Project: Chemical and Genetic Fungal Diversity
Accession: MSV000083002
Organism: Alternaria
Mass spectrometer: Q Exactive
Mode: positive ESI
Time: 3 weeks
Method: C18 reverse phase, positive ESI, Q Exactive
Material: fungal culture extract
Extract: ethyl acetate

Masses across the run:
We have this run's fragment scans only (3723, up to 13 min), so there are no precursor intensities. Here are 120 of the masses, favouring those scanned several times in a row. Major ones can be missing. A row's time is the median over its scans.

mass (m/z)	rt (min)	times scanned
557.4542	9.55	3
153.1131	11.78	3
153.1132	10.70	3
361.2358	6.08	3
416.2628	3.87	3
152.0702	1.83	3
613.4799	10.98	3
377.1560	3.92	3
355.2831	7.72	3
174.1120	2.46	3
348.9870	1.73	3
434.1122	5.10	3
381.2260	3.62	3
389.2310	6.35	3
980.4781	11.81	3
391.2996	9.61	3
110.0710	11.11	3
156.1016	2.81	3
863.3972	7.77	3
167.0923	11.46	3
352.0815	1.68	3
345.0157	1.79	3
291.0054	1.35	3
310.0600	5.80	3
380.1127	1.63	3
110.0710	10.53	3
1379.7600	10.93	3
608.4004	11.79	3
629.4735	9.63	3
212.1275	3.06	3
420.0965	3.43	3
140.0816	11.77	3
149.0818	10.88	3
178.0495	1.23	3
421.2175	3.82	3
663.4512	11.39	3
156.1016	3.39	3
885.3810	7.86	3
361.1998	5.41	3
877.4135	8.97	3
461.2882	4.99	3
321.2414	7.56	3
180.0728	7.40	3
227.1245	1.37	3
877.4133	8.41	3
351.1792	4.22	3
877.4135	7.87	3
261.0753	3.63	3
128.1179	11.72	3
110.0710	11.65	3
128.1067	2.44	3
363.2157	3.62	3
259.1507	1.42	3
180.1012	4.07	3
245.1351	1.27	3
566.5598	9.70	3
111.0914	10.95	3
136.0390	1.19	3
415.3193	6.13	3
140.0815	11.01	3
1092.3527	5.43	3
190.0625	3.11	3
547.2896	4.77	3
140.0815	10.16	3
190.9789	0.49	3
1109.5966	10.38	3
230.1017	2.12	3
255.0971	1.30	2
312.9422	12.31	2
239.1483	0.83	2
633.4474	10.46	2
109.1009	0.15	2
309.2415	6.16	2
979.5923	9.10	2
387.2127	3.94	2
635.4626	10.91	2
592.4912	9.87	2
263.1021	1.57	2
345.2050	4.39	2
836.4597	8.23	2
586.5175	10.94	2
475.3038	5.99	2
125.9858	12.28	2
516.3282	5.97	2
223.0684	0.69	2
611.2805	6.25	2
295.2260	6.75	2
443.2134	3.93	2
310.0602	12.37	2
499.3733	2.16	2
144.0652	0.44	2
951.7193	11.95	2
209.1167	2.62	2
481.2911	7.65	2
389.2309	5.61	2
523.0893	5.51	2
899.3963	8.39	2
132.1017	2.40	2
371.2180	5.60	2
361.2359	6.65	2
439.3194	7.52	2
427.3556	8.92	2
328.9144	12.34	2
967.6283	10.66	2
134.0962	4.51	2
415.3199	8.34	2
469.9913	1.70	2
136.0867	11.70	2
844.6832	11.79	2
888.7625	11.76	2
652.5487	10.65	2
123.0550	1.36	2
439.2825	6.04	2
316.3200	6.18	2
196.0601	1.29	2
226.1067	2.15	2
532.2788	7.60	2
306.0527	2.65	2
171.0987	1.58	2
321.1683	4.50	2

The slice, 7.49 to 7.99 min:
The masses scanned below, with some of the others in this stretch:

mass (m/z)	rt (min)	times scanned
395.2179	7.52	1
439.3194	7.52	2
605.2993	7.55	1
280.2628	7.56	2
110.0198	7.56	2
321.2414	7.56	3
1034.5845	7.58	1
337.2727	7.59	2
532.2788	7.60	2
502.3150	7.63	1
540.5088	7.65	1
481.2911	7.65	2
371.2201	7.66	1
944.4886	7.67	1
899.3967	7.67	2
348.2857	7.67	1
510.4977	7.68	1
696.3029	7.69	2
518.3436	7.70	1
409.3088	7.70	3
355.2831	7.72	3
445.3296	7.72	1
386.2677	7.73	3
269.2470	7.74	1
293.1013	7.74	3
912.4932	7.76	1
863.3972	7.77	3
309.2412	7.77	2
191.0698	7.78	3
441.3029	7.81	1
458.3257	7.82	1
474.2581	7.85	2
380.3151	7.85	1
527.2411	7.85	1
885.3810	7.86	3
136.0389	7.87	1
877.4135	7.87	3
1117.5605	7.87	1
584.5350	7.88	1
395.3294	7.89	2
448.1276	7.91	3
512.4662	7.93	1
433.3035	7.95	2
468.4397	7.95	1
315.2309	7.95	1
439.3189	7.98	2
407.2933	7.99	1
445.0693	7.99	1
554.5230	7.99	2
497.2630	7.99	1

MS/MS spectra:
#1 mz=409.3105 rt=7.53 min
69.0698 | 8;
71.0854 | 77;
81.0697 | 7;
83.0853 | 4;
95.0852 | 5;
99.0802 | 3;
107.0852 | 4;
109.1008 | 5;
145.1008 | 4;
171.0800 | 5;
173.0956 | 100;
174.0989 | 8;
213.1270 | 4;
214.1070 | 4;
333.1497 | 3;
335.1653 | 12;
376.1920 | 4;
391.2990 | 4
Low-mass fragments fit 109.1008 C8H13+, 95.0852 C7H11+, 81.0697 C6H9+, 71.0854 C5H11+, 69.0698 C5H9+. Formula: undetermined. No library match.

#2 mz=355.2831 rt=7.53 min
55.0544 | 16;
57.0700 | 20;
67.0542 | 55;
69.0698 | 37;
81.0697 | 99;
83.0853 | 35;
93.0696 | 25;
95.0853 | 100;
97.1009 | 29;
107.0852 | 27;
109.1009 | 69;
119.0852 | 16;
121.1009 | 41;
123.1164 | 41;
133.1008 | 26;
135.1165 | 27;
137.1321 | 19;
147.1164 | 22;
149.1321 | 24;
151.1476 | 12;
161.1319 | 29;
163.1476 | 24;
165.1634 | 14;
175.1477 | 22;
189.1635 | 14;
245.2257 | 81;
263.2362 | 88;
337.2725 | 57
C21H39O4+; most likely C21H38O4 as [M+H]+. No structure assigned.
Peak assignments: 55.0544 C4H7+; 57.0700 C4H9+; 67.0542 C5H7+; 69.0698 C5H9+; 81.0697 C6H9+; 83.0853 C6H11+; 93.0696 C7H9+; 95.0853 C7H11+; 97.1009 C7H13+; 107.0852 C8H11+; 109.1009 C8H13+; 119.0852 C9H11+; 121.1009 C9H13+; 123.1164 C9H15+; 133.1008 C10H13+; 135.1165 C10H15+; 137.1321 C10H17+; 147.1164 C11H15+; 149.1321 C11H17+; 151.1476 C11H19+; 161.1319 C12H17+; 163.1476 C12H19+; 165.1634 C12H21+; 175.1477 C13H19+; 189.1635 C14H21+; 245.2257 C18H29+; 263.2362 C18H31O+; 337.2725 C21H37O3+

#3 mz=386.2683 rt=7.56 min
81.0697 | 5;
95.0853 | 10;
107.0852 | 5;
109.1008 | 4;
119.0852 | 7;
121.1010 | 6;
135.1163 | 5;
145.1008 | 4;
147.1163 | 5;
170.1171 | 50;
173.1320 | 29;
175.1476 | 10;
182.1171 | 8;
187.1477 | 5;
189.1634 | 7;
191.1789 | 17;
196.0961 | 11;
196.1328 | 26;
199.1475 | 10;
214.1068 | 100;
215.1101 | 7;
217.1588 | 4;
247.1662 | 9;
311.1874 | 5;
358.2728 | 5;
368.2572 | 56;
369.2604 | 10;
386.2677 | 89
C24H36NO3+; most likely C24H35NO3 as [M+H]+. No structure assigned.
Peak assignments: 81.0697 C6H9+; 95.0853 C7H11+; 107.0852 C8H11+; 109.1008 C8H13+; 119.0852 C9H11+; 121.1010 C9H13+; 135.1163 C10H15+; 147.1163 C11H15+; 170.1171 C9H16NO2+; 173.1320 C13H17+; 175.1476 C13H19+; 182.1171 C10H16NO2+; 187.1477 C14H19+; 189.1634 C14H21+; 191.1789 C14H23+; 196.0961 C10H14NO3+; 196.1328 C11H18NO2+; 199.1475 C15H19+; 217.1588 C15H21O+; 358.2728 C23H36NO2+; 368.2572 C24H34NO2+; 386.2677 C24H36NO3+ precursor

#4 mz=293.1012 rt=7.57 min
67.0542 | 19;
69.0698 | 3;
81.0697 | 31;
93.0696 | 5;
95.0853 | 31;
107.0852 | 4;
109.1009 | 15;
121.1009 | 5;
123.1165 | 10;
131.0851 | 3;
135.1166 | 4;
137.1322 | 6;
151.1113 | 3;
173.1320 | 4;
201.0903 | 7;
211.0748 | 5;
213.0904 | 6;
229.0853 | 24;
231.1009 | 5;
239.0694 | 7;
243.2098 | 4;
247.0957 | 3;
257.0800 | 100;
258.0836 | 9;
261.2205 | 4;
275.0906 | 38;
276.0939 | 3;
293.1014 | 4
Tentatively Altenuene, COc1cc(O)c2c(c1)C1=CC(O)C(O)CC1(C)OC2=O or a related isomer (C15H16O6, [M+H]+).
Ranked candidates for C15H16O6 [M+H]+: Altenuene, COc1cc(O)c2c(c1)C1=CC(O)C(O)CC1(C)OC2=O, p=0.32; none of these, p=0.68
Peak assignments: 67.0542 C5H7+; 81.0697 C6H9+; 93.0696 C7H9+; 95.0853 C7H11+; 107.0852 C8H11+; 109.1009 C8H13+; 121.1009 C9H13+; 201.0903 C13H13O2+; 211.0748 C14H11O2+; 213.0904 C14H13O2+; 229.0853 C14H13O3+; 231.1009 C14H15O3+; 239.0694 C15H11O3+; 257.0800 C15H13O4+; 275.0906 C15H15O5+; 293.1014 C15H17O6+ precursor

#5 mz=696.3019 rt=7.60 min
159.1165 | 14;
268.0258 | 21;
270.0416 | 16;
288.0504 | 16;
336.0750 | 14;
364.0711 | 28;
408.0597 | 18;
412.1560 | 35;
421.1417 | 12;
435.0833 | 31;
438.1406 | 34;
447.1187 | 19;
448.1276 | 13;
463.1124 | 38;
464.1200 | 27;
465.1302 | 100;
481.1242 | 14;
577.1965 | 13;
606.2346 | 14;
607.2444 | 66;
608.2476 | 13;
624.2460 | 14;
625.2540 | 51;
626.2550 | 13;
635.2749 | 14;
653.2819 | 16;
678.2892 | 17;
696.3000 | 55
Low-mass fragments fit 159.1165 C12H15+. Formula: undetermined. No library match.

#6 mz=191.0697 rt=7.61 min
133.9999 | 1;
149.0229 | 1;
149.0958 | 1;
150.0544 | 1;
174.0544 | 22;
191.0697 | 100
Reads as calcium adduct ion (CaC5H15N2O3+). A better scan would help confirm this.

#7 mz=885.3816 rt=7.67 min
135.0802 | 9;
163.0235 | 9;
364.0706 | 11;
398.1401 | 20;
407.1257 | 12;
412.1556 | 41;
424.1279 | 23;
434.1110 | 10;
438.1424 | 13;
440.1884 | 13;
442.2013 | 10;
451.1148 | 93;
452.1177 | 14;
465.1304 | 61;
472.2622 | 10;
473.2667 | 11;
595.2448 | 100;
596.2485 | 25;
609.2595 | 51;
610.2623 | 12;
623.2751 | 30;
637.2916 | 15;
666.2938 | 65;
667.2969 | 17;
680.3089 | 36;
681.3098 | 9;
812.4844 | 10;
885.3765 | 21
Low-mass fragments fit 135.0802 C9H11O+. Formula: undetermined. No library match.

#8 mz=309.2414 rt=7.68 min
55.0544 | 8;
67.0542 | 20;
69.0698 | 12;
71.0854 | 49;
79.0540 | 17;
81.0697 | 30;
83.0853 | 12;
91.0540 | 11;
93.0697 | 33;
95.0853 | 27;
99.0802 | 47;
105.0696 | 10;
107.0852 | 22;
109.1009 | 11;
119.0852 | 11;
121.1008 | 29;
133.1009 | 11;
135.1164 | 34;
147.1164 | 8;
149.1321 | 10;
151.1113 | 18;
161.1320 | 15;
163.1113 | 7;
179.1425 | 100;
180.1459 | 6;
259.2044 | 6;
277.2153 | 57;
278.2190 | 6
A weak lead: FA 18:3;O methyl ester, C19H32O3, [M+H]+.
Peak assignments: 55.0544 C4H7+; 67.0542 C5H7+; 69.0698 C5H9+; 71.0854 C5H11+; 79.0540 C6H7+; 81.0697 C6H9+; 83.0853 C6H11+; 91.0540 C7H7+; 93.0697 C7H9+; 95.0853 C7H11+; 99.0802 C6H11O+; 105.0696 C8H9+; 107.0852 C8H11+; 109.1009 C8H13+; 119.0852 C9H11+; 121.1008 C9H13+; 133.1009 C10H13+; 135.1164 C10H15+; 147.1164 C11H15+; 149.1321 C11H17+; 151.1113 C10H15O+; 161.1320 C12H17+; 163.1113 C11H15O+; 179.1425 C12H19O+; 259.2044 C18H27O+; 277.2153 C18H29O2+

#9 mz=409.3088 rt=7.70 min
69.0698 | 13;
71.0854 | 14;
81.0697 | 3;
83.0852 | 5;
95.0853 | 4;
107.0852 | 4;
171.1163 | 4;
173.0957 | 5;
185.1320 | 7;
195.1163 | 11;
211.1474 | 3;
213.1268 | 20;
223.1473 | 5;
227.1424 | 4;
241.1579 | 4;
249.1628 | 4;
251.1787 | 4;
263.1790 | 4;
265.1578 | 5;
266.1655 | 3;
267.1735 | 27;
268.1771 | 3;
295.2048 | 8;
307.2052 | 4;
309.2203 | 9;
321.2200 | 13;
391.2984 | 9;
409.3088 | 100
Ion formula probably C28H41O2+. A better scan would help confirm this.
Peak assignments: 69.0698 C5H9+; 71.0854 C5H11+; 81.0697 C6H9+; 83.0852 C6H11+; 95.0853 C7H11+; 107.0852 C8H11+; 171.1163 C13H15+; 173.0957 C12H13O+; 185.1320 C14H17+; 195.1163 C15H15+; 211.1474 C16H19+; 213.1268 C15H17O+; 223.1473 C17H19+; 227.1424 C16H19O+; 241.1579 C17H21O+; 249.1628 C19H21+; 251.1787 C19H23+; 263.1790 C20H23+; 265.1578 C19H21O+; 266.1655 C19H22O+•; 267.1735 C19H23O+; 295.2048 C21H27O+; 307.2052 C22H27O+; 309.2203 C22H29O+; 321.2200 C23H29O+; 391.2984 C28H39O+; 409.3088 C28H41O2+ precursor

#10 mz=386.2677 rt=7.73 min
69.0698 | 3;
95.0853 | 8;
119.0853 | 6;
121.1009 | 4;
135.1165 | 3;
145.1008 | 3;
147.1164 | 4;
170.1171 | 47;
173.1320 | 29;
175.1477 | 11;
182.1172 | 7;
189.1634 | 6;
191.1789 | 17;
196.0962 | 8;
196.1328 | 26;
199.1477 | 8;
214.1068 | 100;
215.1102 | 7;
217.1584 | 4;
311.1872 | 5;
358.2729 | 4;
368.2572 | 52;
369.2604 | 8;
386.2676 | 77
C24H36NO3+; most likely C24H35NO3 as [M+H]+. No structure assigned.
Peak assignments: 95.0853 C7H11+; 119.0853 C9H11+; 147.1164 C11H15+; 170.1171 C9H16NO2+; 173.1320 C13H17+; 175.1477 C13H19+; 182.1172 C10H16NO2+; 189.1634 C14H21+; 191.1789 C14H23+; 196.0962 C10H14NO3+; 196.1328 C11H18NO2+; 199.1477 C15H19+; 217.1584 C15H21O+; 358.2729 C23H36NO2+; 368.2572 C24H34NO2+; 386.2676 C24H36NO3+ precursor

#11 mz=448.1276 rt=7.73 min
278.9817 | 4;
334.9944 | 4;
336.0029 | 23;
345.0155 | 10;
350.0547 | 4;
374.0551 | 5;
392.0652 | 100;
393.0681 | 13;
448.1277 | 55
Reads as metal adduct ion.

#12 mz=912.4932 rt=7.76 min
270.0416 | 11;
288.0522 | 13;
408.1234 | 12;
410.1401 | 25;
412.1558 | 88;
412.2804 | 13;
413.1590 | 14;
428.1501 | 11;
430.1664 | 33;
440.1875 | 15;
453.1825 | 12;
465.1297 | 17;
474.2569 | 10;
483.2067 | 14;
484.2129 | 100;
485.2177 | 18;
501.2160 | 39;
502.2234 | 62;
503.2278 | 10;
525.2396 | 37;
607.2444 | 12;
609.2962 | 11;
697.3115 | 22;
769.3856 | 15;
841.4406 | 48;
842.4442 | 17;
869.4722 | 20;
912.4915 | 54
Formula: undetermined. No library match.

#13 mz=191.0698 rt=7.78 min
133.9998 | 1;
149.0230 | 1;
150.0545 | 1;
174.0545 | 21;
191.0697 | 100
Reads as calcium adduct ion (CaC5H15N2O3+). A better scan would help confirm this.

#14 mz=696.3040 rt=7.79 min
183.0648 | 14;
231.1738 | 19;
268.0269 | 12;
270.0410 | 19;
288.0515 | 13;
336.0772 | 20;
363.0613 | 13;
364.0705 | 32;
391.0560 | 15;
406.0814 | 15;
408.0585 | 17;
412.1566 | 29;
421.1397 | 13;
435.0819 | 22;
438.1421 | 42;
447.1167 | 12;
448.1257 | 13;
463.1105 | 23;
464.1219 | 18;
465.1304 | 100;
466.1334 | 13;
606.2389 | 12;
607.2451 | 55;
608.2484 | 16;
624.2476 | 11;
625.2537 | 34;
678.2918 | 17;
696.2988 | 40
Formula: undetermined. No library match.

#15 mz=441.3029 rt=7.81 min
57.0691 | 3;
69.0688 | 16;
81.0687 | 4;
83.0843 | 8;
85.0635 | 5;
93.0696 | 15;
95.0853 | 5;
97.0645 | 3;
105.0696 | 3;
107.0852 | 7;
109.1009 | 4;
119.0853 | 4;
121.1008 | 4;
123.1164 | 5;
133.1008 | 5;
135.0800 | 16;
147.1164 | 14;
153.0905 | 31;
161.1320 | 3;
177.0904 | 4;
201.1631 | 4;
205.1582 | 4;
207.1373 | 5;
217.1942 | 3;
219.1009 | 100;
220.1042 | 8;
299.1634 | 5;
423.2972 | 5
Low-mass fragments fit 147.1164 C11H15+, 135.0800 C9H11O+, 133.1008 C10H13+, 123.1164 C9H15+, 107.0852 C8H11+, 95.0853 C7H11+, 93.0696 C7H9+. Formula: undetermined. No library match.

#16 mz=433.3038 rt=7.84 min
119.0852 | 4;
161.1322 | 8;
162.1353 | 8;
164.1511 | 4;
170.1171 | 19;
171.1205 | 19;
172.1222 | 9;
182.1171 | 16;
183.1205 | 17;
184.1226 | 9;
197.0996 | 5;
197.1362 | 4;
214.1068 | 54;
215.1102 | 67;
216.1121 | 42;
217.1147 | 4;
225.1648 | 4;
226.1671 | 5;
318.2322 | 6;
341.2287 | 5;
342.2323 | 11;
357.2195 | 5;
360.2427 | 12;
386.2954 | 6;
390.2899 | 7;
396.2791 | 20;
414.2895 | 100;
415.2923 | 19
Low-mass fragments fit 170.1171 C9H16NO2+, 161.1322 C12H17+. Formula: undetermined. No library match.

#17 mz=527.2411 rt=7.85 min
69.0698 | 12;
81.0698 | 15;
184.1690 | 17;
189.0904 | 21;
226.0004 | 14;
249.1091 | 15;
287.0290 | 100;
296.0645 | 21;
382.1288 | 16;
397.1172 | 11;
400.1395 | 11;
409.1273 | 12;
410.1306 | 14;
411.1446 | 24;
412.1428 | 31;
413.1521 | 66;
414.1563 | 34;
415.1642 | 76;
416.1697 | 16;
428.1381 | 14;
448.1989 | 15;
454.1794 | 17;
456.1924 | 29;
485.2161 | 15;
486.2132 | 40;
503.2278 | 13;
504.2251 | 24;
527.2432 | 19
Low-mass fragments fit 81.0698 C6H9+, 69.0698 C5H9+. Formula: undetermined. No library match.

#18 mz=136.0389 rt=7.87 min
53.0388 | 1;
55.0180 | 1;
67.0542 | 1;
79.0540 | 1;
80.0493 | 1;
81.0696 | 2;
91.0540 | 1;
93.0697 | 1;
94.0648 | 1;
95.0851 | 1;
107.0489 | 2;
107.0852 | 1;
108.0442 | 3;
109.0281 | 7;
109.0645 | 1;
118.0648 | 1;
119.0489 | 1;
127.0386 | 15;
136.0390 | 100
Composition C7H6NO2+; not identified further.

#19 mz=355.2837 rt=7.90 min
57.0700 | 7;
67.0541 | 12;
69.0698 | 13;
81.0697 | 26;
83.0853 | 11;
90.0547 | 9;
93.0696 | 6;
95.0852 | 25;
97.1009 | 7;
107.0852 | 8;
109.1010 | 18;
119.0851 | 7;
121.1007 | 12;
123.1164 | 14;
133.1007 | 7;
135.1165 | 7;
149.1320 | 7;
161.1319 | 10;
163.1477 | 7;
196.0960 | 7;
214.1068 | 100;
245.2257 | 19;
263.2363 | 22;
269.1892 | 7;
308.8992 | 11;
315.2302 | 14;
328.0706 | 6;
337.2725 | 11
Composition C21H39O4+; not identified further.
Peak assignments: 57.0700 C4H9+; 67.0541 C5H7+; 69.0698 C5H9+; 81.0697 C6H9+; 83.0853 C6H11+; 93.0696 C7H9+; 95.0852 C7H11+; 97.1009 C7H13+; 107.0852 C8H11+; 109.1010 C8H13+; 119.0851 C9H11+; 121.1007 C9H13+; 123.1164 C9H15+; 133.1007 C10H13+; 135.1165 C10H15+; 149.1320 C11H17+; 161.1319 C12H17+; 163.1477 C12H19+; 245.2257 C18H29+; 263.2363 C18H31O+; 337.2725 C21H37O3+

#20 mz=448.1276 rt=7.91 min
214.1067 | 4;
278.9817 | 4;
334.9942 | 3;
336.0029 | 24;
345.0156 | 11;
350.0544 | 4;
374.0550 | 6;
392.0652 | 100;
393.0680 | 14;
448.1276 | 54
Reads as metal adduct ion.

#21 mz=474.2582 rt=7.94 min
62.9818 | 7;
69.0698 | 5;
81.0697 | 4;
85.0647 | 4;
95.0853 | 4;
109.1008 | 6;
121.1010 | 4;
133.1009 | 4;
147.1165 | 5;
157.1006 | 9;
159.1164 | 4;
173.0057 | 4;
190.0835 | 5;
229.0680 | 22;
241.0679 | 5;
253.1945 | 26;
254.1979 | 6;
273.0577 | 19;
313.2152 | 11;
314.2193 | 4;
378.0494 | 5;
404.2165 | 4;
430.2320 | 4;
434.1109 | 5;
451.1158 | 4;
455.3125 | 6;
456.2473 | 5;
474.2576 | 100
Mass differences fit H2O to 456.2473. Low-mass fragments fit 159.1164 C12H15+, 157.1006 C12H13+, 147.1165 C11H15+, 133.1009 C10H13+, 121.1010 C9H13+, 109.1008 C8H13+, 95.0853 C7H11+, 85.0647 C5H9O+, 81.0697 C6H9+, 69.0698 C5H9+. Formula: undetermined. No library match.

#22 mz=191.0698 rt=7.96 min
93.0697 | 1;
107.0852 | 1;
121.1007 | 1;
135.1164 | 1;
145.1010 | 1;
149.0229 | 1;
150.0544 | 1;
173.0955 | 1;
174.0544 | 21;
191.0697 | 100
Reads as calcium adduct ion (CaC5H15N2O3+).

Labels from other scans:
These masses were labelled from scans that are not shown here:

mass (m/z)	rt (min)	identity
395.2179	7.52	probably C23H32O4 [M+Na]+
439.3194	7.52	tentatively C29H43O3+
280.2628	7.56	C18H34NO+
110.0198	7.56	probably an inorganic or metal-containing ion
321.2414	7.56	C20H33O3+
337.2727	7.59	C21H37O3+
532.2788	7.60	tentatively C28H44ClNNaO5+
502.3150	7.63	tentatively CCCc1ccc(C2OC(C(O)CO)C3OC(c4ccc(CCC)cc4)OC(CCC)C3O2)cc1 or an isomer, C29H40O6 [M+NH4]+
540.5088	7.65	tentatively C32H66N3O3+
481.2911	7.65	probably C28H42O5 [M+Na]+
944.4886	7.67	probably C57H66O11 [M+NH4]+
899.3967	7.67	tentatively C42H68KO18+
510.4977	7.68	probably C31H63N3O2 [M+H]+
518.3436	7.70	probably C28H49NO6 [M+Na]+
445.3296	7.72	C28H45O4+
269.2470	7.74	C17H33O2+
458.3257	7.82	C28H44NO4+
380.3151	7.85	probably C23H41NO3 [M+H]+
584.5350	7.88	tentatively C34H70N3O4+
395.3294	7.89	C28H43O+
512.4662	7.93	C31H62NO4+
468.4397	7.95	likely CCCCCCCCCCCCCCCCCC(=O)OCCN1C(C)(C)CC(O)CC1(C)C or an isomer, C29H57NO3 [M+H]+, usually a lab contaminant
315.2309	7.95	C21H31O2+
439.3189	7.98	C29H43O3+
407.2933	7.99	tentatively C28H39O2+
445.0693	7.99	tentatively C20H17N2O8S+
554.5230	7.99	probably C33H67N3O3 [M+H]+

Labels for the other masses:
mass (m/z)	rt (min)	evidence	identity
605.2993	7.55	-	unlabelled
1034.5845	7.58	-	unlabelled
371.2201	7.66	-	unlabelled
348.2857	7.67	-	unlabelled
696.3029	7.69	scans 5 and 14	unlabelled
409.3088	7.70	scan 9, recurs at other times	tentatively C28H41O2+ (perhaps background, or a peak's tail)
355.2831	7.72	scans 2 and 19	probably C21H38O4 [M+H]+
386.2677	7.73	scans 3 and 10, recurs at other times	probably C24H35NO3 [M+H]+ (perhaps background, or a peak's tail)
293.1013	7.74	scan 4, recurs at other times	tentatively Altenuene or an isomer, C15H16O6 [M+H]+ (perhaps background, or a peak's tail)
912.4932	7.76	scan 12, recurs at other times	unlabelled (perhaps background, or a peak's tail)
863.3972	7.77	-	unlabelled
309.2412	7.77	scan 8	tentatively FA 18:3;O methyl ester, C19H32O3 [M+H]+
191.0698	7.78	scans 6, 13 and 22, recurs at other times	probably a calcium adduct ion (perhaps background, or a peak's tail)
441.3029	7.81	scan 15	unlabelled
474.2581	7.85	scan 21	unlabelled
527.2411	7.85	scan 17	unlabelled
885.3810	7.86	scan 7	unlabelled
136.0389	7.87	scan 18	probably C7H6NO2+
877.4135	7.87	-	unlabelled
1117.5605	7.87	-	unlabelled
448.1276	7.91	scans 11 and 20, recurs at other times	probably a metal adduct ion (perhaps background, or a peak's tail)
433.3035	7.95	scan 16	unlabelled
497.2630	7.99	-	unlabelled